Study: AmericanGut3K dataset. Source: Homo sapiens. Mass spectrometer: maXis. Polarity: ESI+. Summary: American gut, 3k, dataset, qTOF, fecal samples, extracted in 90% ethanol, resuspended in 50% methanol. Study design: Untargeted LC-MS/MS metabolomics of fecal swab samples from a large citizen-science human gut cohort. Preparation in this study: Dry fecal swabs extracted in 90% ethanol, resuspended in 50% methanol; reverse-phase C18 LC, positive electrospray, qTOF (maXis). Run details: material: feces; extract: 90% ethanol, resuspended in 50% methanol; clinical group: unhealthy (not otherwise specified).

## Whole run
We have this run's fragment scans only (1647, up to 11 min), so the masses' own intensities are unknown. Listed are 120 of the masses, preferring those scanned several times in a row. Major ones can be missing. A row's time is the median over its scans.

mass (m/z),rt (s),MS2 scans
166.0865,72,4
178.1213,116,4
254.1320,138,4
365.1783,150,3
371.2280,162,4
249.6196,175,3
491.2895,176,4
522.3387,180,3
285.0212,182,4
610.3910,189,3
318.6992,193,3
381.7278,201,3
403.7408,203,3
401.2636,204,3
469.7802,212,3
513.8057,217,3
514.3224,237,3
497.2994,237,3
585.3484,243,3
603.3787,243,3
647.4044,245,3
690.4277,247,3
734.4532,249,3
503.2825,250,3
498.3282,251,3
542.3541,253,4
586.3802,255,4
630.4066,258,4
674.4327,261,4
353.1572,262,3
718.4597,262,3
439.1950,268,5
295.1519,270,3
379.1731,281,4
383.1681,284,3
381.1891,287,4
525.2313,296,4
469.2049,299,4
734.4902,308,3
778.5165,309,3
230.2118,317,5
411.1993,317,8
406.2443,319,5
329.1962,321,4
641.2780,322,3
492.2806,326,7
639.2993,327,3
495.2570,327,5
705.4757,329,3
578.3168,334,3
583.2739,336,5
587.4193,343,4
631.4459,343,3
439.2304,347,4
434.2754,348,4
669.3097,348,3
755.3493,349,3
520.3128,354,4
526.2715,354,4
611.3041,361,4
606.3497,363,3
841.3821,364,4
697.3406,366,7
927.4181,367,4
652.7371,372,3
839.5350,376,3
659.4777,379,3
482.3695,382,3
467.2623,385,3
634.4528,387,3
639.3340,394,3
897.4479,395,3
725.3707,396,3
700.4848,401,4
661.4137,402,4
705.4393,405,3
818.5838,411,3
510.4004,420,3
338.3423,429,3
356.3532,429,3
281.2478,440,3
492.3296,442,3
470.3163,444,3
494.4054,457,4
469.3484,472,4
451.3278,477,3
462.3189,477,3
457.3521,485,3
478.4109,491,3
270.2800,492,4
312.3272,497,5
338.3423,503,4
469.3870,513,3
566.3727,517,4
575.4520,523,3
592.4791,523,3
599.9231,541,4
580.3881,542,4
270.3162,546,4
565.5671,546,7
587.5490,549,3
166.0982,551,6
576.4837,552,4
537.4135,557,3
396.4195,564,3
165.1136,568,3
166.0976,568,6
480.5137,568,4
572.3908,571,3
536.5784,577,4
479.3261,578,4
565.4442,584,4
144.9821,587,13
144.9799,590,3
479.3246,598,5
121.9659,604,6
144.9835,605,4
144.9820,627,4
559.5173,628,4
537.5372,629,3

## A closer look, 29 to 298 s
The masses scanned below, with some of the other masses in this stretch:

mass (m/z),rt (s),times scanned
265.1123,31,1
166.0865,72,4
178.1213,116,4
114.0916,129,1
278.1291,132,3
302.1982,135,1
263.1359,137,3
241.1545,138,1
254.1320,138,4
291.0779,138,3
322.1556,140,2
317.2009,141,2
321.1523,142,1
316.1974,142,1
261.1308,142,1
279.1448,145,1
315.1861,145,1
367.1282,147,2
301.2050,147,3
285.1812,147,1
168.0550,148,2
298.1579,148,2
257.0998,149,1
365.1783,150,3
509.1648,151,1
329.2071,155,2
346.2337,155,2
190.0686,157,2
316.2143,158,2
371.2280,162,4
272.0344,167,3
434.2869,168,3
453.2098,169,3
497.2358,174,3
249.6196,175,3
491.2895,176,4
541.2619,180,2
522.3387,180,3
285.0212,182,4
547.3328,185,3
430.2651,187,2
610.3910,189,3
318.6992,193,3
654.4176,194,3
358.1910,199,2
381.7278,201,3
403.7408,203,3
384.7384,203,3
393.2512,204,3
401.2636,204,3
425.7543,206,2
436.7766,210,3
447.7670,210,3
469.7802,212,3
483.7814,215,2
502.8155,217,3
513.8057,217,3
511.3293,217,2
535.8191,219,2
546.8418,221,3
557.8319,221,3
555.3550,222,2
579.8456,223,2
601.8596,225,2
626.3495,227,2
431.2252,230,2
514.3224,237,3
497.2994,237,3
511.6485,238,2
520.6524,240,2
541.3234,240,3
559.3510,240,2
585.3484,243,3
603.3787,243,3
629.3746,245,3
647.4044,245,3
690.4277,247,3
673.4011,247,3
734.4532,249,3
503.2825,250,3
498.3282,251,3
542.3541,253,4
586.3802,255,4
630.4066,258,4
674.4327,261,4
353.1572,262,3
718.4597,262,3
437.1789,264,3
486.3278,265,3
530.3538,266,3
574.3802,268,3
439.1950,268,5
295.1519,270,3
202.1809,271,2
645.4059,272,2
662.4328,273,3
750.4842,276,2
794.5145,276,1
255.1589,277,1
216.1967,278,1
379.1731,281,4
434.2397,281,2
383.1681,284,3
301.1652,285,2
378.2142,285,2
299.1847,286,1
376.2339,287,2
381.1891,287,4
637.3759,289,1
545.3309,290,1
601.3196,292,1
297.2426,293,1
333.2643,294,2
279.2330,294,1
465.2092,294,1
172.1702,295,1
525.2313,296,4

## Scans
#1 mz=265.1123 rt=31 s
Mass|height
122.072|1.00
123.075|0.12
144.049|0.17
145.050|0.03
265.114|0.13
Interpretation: Ion formula C12H17N4OS+; adduct and structure open. Class: Diazines. A better scan would help confirm this.
Annotated peaks: 265.114: C12H17N4OS+ (precursor) | 122.072: C6H8N3+

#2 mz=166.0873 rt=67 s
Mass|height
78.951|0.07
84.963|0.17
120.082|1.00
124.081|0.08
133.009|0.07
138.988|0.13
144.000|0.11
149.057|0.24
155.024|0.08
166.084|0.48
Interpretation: Tentative composition C9H12NO2+. A better scan would help confirm this.

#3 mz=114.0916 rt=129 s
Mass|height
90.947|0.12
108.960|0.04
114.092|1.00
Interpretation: Tentative composition C6H12NO+. A better scan would help confirm this.

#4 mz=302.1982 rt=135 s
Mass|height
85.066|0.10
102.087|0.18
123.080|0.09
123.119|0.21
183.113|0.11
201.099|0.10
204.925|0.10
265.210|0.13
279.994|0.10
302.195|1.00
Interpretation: Tentative composition C15H28NO5+. A better scan would help confirm this.

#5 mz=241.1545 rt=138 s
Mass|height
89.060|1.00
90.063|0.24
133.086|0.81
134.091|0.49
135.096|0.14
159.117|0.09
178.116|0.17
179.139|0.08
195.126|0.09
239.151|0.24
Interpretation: Low-mass fragments fit 89.060 C4H9O2+. Commonly read as 89.060 (polyethylene glycol unit), though other structures fit. No formula scored well. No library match.

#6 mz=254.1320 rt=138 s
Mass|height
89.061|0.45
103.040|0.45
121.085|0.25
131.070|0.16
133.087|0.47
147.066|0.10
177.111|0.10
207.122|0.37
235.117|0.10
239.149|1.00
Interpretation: Low-mass fragments fit 121.085 C5H13O3+. No formula scored well. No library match.

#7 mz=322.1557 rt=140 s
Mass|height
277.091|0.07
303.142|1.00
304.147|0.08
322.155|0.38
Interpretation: Tentative composition C19H20N3O2+. A better scan would help confirm this.

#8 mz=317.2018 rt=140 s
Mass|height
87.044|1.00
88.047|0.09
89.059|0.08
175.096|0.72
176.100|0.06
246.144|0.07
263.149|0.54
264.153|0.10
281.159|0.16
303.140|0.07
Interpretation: Low-mass fragments fit 89.059 C4H9O2+, 87.044 C4H7O2+. No formula scored well. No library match.

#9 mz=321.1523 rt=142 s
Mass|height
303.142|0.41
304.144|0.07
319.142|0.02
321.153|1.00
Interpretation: Losses from the precursor: H2O to 303.142. Formula candidates: C14H25O8+ 0.66; C18H25O3S+ 0.15. If right, neutral C14H24O8, [M+H]+. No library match.

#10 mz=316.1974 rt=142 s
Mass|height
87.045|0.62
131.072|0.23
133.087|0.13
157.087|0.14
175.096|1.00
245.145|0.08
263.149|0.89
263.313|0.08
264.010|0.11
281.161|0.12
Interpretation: Losses from the precursor: H2O + NH3 to 281.161. Low-mass fragments fit 87.045 C4H7O2+. No formula scored well. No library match.

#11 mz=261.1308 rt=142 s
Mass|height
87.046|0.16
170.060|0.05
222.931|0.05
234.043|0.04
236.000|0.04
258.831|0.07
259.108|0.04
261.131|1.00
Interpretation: Ion formula C10H22NaO6+; adduct and structure open. This ion alone may not settle the call.

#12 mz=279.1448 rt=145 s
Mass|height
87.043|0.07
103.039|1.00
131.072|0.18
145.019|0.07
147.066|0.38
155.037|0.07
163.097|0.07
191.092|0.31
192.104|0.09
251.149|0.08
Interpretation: Tentative composition C12H23O7+. A better scan would help confirm this.
Annotated peaks: 251.149: C11H23O6+ | 191.092: C8H15O5+ | 147.066: C6H11O4+ | 103.039: C4H7O3+ | 87.043: C4H7O2+

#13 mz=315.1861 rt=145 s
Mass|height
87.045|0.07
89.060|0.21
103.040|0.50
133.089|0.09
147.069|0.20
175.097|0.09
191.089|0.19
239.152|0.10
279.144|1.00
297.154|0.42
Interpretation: Low-mass fragments fit 89.060 C4H9O2+, 87.045 C4H7O2+. Commonly read as 89.060 (polyethylene glycol unit), though other structures fit. No formula scored well. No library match.

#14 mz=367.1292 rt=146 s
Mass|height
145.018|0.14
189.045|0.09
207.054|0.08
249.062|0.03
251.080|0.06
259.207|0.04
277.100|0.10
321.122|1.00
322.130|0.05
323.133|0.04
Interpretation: Tentative composition C20H19N2O5+. A better scan would help confirm this.
Annotated peaks: 321.122: C19H17N2O3+ | 251.080: C15H11N2O2+ | 207.054: C13H7N2O+

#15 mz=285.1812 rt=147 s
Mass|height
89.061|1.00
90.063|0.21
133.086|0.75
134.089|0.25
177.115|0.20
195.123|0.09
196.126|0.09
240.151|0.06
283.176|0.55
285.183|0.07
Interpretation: Tentative composition C14H25N2O4+. This ion alone may not settle the call.

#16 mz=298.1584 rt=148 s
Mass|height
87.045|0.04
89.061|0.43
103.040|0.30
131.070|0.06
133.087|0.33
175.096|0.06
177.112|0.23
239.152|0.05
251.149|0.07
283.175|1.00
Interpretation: No formula scored well. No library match.

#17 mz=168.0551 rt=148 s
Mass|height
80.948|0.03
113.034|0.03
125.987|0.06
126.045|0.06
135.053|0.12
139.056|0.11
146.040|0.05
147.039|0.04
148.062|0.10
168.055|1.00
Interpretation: Losses from the precursor: C2H2O to 126.045. No formula scored well. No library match.

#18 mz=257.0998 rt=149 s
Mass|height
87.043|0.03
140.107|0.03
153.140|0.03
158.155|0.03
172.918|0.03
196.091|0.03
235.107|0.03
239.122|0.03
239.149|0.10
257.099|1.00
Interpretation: Low-mass fragments fit 87.043 C4H7O2+. No formula scored well. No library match.

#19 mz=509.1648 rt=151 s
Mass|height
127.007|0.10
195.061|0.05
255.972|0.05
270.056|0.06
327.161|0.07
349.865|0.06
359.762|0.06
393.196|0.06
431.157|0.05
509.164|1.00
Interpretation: Tentative composition C22H30NaO12+. A better scan would help confirm this.

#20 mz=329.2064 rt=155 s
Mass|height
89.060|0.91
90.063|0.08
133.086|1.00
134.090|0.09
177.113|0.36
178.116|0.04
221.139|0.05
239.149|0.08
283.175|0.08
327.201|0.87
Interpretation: Low-mass fragments fit 89.060 C4H9O2+. Commonly read as 89.060 (polyethylene glycol unit), though other structures fit. No formula scored well. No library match.

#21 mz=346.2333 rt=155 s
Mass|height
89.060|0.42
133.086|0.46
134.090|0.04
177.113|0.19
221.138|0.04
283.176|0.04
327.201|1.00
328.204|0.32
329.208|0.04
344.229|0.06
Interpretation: Low-mass fragments fit 89.060 C4H9O2+. Commonly read as 89.060 (polyethylene glycol unit), though other structures fit. No formula scored well. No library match.

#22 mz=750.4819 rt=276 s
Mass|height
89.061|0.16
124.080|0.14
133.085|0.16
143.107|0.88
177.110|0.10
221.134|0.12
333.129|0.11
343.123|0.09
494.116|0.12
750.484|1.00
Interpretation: Low-mass fragments fit 143.107 C8H15O2+. No formula scored well. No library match.

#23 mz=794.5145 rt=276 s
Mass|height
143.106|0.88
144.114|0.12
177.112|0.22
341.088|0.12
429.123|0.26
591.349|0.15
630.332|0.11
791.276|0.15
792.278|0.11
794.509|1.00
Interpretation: No formula scored well. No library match.

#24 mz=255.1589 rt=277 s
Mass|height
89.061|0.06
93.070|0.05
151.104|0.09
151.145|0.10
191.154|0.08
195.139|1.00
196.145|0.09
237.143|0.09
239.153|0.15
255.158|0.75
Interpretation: Tentative composition C14H23O4+.

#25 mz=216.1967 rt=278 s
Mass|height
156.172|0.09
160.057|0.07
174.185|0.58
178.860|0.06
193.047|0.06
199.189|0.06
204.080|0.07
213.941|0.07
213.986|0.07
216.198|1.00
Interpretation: Losses from the precursor: C2H2O to 174.185. Low-mass fragments fit 174.185 C10H24NO+. No formula scored well. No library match.

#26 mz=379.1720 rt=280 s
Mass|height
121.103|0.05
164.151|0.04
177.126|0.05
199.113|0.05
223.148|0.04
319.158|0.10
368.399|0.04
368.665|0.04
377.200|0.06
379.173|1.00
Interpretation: Ion formula C18H28NaO7+; adduct and structure open. A better scan would help confirm this.

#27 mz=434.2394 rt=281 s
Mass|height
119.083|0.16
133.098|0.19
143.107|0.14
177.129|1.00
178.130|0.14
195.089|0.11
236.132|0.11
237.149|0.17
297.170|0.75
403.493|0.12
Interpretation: Tentative composition C20H36NO9+. A better scan would help confirm this.

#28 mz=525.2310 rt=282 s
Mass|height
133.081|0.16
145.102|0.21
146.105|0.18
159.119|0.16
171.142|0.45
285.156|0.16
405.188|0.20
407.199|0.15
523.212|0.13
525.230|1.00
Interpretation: Tentative composition C24H38NaO11+. A better scan would help confirm this.

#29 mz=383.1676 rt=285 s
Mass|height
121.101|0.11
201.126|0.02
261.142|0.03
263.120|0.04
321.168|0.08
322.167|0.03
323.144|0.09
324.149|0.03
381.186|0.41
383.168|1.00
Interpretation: Likely formula C17H28O8 ([M+Na]+, ion C17H28NaO8+).

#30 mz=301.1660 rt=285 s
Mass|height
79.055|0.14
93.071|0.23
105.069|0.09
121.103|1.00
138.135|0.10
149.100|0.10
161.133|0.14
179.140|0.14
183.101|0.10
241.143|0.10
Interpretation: Ion formula C15H25O6+; adduct and structure open. A better scan would help confirm this. Much of the strong signal is not assigned to this ion.

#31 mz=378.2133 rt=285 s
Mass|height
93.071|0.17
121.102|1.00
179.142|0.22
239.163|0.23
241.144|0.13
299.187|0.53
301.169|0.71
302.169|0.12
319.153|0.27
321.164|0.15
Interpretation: Comes out with scan 29, and the two masses fit one molecule, C17H28O8, as [M+Na]+ there and [M+NH4]+ here. So this ion is probably C17H32NO8+.

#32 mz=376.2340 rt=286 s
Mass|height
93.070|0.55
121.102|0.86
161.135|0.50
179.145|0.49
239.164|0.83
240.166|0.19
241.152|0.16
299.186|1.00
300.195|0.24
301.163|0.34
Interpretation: Likely formula C18H30O7 ([M+NH4]+, ion C18H34NO7+). A better scan would help confirm this.
Annotated peaks: 301.163: C15H25O6+ | 299.186: C16H27O5+ | 239.164: C14H23O3+ | 121.102: C9H13+ | 93.070: C7H9+

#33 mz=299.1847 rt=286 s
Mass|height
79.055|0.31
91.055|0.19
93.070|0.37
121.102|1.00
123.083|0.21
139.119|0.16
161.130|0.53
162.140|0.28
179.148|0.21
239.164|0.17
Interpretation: Ion formula C16H27O5+; adduct and structure open.

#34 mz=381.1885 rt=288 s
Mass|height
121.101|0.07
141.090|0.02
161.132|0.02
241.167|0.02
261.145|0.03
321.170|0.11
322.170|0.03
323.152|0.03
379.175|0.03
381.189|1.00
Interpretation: Comes out with scan 32, and together they fit one molecule, C18H30O7, as [M+NH4]+ there and [M+Na]+ here. That would make the ion C18H30NaO7+.
Annotated peaks: 381.189: C18H30NaO7+ (precursor) | 321.170: C18H25O5+ | 261.145: C14H22NaO3+ | 161.132: C12H17+ | 141.090: C8H13O2+ | 121.101: C9H13+

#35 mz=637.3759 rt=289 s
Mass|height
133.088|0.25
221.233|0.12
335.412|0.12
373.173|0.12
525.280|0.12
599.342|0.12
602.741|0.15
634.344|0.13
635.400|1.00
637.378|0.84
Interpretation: No formula scored well. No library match.

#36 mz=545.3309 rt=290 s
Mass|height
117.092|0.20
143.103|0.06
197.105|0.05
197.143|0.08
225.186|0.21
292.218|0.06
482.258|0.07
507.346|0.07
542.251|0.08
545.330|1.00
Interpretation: Tentative composition C31H46NO7+. The selected precursor is its M+1 isotope peak.

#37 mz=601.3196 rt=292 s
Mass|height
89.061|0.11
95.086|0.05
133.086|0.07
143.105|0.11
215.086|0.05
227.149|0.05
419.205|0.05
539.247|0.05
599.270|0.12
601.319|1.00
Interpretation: Low-mass fragments fit 95.086 C7H11+. No formula scored well. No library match.

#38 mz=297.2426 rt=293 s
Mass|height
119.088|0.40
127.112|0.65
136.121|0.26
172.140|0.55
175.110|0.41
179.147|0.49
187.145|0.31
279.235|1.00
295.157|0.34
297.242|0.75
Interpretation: Tentative composition C18H33O3+. Much of the strong signal is not assigned to this ion.

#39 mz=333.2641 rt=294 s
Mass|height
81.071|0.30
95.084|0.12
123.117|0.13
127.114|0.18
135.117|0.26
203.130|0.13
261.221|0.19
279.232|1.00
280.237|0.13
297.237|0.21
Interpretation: Likely formula C18H36O5 ([M+H]+, ion C18H37O5+). A better scan would help confirm this.
Annotated peaks: 279.232: C18H31O2+ | 261.221: C18H29O+ | 135.117: C10H15+ | 123.117: C9H15+ | 95.084: C7H11+ | 81.071: C6H9+

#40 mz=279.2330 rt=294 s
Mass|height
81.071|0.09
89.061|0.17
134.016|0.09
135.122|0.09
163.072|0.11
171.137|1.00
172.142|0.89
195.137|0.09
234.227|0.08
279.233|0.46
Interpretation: Tentative composition C18H31O2+. A better scan would help confirm this.

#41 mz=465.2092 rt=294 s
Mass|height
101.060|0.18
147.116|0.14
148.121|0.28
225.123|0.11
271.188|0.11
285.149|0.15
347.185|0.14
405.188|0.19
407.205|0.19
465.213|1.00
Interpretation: Losses from the precursor: C2H4O2 to 405.188. Low-mass fragments fit 147.116 C11H15+, 101.060 C5H9O2+. No formula scored well. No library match.

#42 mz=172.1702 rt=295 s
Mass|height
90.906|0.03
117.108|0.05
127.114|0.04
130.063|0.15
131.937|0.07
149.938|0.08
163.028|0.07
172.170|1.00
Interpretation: Tentative composition C10H22NO+.

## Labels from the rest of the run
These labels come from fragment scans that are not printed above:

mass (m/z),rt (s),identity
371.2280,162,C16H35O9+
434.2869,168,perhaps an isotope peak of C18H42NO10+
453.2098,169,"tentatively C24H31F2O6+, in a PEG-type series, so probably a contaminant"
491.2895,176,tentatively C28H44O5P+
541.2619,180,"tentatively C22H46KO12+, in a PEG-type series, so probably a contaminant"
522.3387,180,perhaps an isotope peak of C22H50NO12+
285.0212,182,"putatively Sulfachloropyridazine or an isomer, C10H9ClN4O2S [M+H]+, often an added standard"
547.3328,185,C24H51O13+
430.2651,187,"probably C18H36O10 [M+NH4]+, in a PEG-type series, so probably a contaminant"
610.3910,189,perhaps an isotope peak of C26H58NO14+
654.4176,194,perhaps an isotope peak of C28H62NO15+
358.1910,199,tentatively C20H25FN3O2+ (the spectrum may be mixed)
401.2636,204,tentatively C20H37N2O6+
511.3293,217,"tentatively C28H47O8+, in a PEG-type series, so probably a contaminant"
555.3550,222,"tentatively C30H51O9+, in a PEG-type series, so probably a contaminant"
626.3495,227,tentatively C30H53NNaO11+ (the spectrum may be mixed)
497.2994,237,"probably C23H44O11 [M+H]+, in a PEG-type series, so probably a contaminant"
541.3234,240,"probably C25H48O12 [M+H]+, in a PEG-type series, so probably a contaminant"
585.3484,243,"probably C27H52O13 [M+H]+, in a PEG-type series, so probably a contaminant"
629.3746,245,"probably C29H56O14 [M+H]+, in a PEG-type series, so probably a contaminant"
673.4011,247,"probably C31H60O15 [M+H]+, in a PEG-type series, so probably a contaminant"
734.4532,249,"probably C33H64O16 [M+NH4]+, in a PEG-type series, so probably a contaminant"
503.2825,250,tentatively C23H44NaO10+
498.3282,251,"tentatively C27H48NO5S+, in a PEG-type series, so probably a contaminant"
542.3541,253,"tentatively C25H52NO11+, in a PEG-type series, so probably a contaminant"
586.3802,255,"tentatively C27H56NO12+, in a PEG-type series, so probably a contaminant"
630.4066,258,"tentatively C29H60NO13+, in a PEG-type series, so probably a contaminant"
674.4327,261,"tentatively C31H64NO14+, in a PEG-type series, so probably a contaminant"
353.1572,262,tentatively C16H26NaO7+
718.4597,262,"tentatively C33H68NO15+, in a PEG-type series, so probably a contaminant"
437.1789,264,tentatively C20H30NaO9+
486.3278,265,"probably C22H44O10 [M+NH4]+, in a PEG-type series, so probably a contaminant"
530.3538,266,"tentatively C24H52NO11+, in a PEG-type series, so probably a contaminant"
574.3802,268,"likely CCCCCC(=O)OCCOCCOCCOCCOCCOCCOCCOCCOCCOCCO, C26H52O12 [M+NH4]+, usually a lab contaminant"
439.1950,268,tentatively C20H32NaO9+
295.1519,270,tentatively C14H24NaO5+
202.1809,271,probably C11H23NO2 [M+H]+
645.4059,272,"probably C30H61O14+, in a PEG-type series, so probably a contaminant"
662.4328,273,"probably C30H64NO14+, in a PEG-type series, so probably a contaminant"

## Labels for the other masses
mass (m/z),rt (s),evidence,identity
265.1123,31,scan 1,probably C12H17N4OS+
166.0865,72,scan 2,tentatively C9H12NO2+
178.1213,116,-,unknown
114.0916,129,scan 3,tentatively C6H12NO+
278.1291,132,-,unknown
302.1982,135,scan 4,tentatively C15H28NO5+
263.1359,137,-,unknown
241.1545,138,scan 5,unknown
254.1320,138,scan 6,unknown
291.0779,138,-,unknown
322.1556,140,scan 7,tentatively C19H20N3O2+
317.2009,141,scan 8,unknown
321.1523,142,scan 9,unknown
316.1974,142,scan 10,unknown
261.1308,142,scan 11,probably C10H22NaO6+
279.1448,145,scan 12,tentatively C12H23O7+
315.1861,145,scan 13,unknown
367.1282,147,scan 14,tentatively C20H19N2O5+
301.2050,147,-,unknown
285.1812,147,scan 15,tentatively C14H25N2O4+
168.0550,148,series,"likely an ethoxylated polymer, in a series with steps of C2H4O"
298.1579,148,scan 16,unknown
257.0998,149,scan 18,unknown
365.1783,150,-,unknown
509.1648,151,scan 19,tentatively C22H30NaO12+
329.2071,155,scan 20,unknown
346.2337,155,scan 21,unknown
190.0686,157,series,"likely an ethoxylated polymer, in a series with steps of C2H4O"
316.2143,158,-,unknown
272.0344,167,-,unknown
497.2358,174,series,"likely an ethoxylated polymer, in a series with steps of C2H4O"
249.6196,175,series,"likely an ethoxylated polymer, in a series with steps of C2H4O"
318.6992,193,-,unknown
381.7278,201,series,"likely an ethoxylated polymer, in a series with steps of C2H4O"
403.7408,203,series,"likely an ethoxylated polymer, in a series with steps of C2H4O"
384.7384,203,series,"likely an ethoxylated polymer, in a series with steps of C2H4O"
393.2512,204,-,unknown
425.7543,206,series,"likely an ethoxylated polymer, in a series with steps of C2H4O"
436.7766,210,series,"likely an ethoxylated polymer, in a series with steps of C2H4O"
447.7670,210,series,"likely an ethoxylated polymer, in a series with steps of C2H4O"
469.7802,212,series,"likely an ethoxylated polymer, in a series with steps of C2H4O"
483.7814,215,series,"likely an ethoxylated polymer, in a series with steps of C2H4O"
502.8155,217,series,"likely an ethoxylated polymer, in a series with steps of C2H4O"
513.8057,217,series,"likely an ethoxylated polymer, in a series with steps of C2H4O"
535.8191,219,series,"likely an ethoxylated polymer, in a series with steps of C2H4O"
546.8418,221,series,"likely an ethoxylated polymer, in a series with steps of C2H4O"
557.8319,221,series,"likely an ethoxylated polymer, in a series with steps of C2H4O"
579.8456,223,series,"likely an ethoxylated polymer, in a series with steps of C2H4O"
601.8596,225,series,"likely an ethoxylated polymer, in a series with steps of C2H4O"
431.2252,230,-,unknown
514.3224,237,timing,"probably [M+NH4]+ of the molecule that gives 497.2994 (C23H44O11), in a PEG-type series, so probably a contaminant"
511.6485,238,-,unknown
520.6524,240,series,"likely an ethoxylated polymer, in a series with steps of C2H4O"
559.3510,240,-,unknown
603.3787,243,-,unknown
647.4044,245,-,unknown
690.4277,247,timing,"probably [M+NH4]+ of the molecule that gives 673.4011 (C31H60O15), in a PEG-type series, so probably a contaminant"
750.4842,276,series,"likely an ethoxylated polymer, in a series with steps of C2H4O"
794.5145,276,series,"likely an ethoxylated polymer, in a series with steps of C2H4O"
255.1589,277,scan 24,tentatively C14H23O4+
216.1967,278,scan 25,unknown
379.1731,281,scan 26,probably C18H28NaO7+
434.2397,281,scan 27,tentatively C20H36NO9+
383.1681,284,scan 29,probably C17H28O8 [M+Na]+
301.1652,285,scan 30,probably C15H25O6+ (the spectrum may be mixed)
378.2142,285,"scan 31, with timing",probably [M+NH4]+ of the molecule that gives 383.1681 (C17H28O8)
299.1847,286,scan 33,probably C16H27O5+
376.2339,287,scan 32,probably C18H30O7 [M+NH4]+
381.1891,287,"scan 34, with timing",probably [M+Na]+ of the molecule that gives 376.2339 (C18H30O7)
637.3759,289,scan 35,unknown
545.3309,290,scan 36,perhaps an isotope peak of C31H46NO7+
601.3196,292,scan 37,unknown
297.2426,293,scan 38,tentatively C18H33O3+ (the spectrum may be mixed)
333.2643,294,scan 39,probably C18H36O5 [M+H]+
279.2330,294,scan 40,tentatively C18H31O2+
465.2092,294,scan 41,unknown
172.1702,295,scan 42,tentatively C10H22NO+
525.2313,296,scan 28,tentatively C24H38NaO11+

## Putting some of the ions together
- At 237 s, 2 masses probably come from one molecule, C23H44O11, in a PEG-type series, so probably a contaminant: 497.2994 [M+H]+ and 514.3224 [M+NH4]+.
- At 247 s, 2 masses probably come from one molecule, C31H60O15, in a PEG-type series, so probably a contaminant: 673.4011 [M+H]+ and 690.4277 [M+NH4]+.
- At 284 s, 2 masses probably come from one molecule, C17H28O8: 383.1681 [M+Na]+ and 378.2142 [M+NH4]+.
- At 287 s, 2 masses probably come from one molecule, C18H30O7: 376.2339 [M+NH4]+ and 381.1891 [M+Na]+.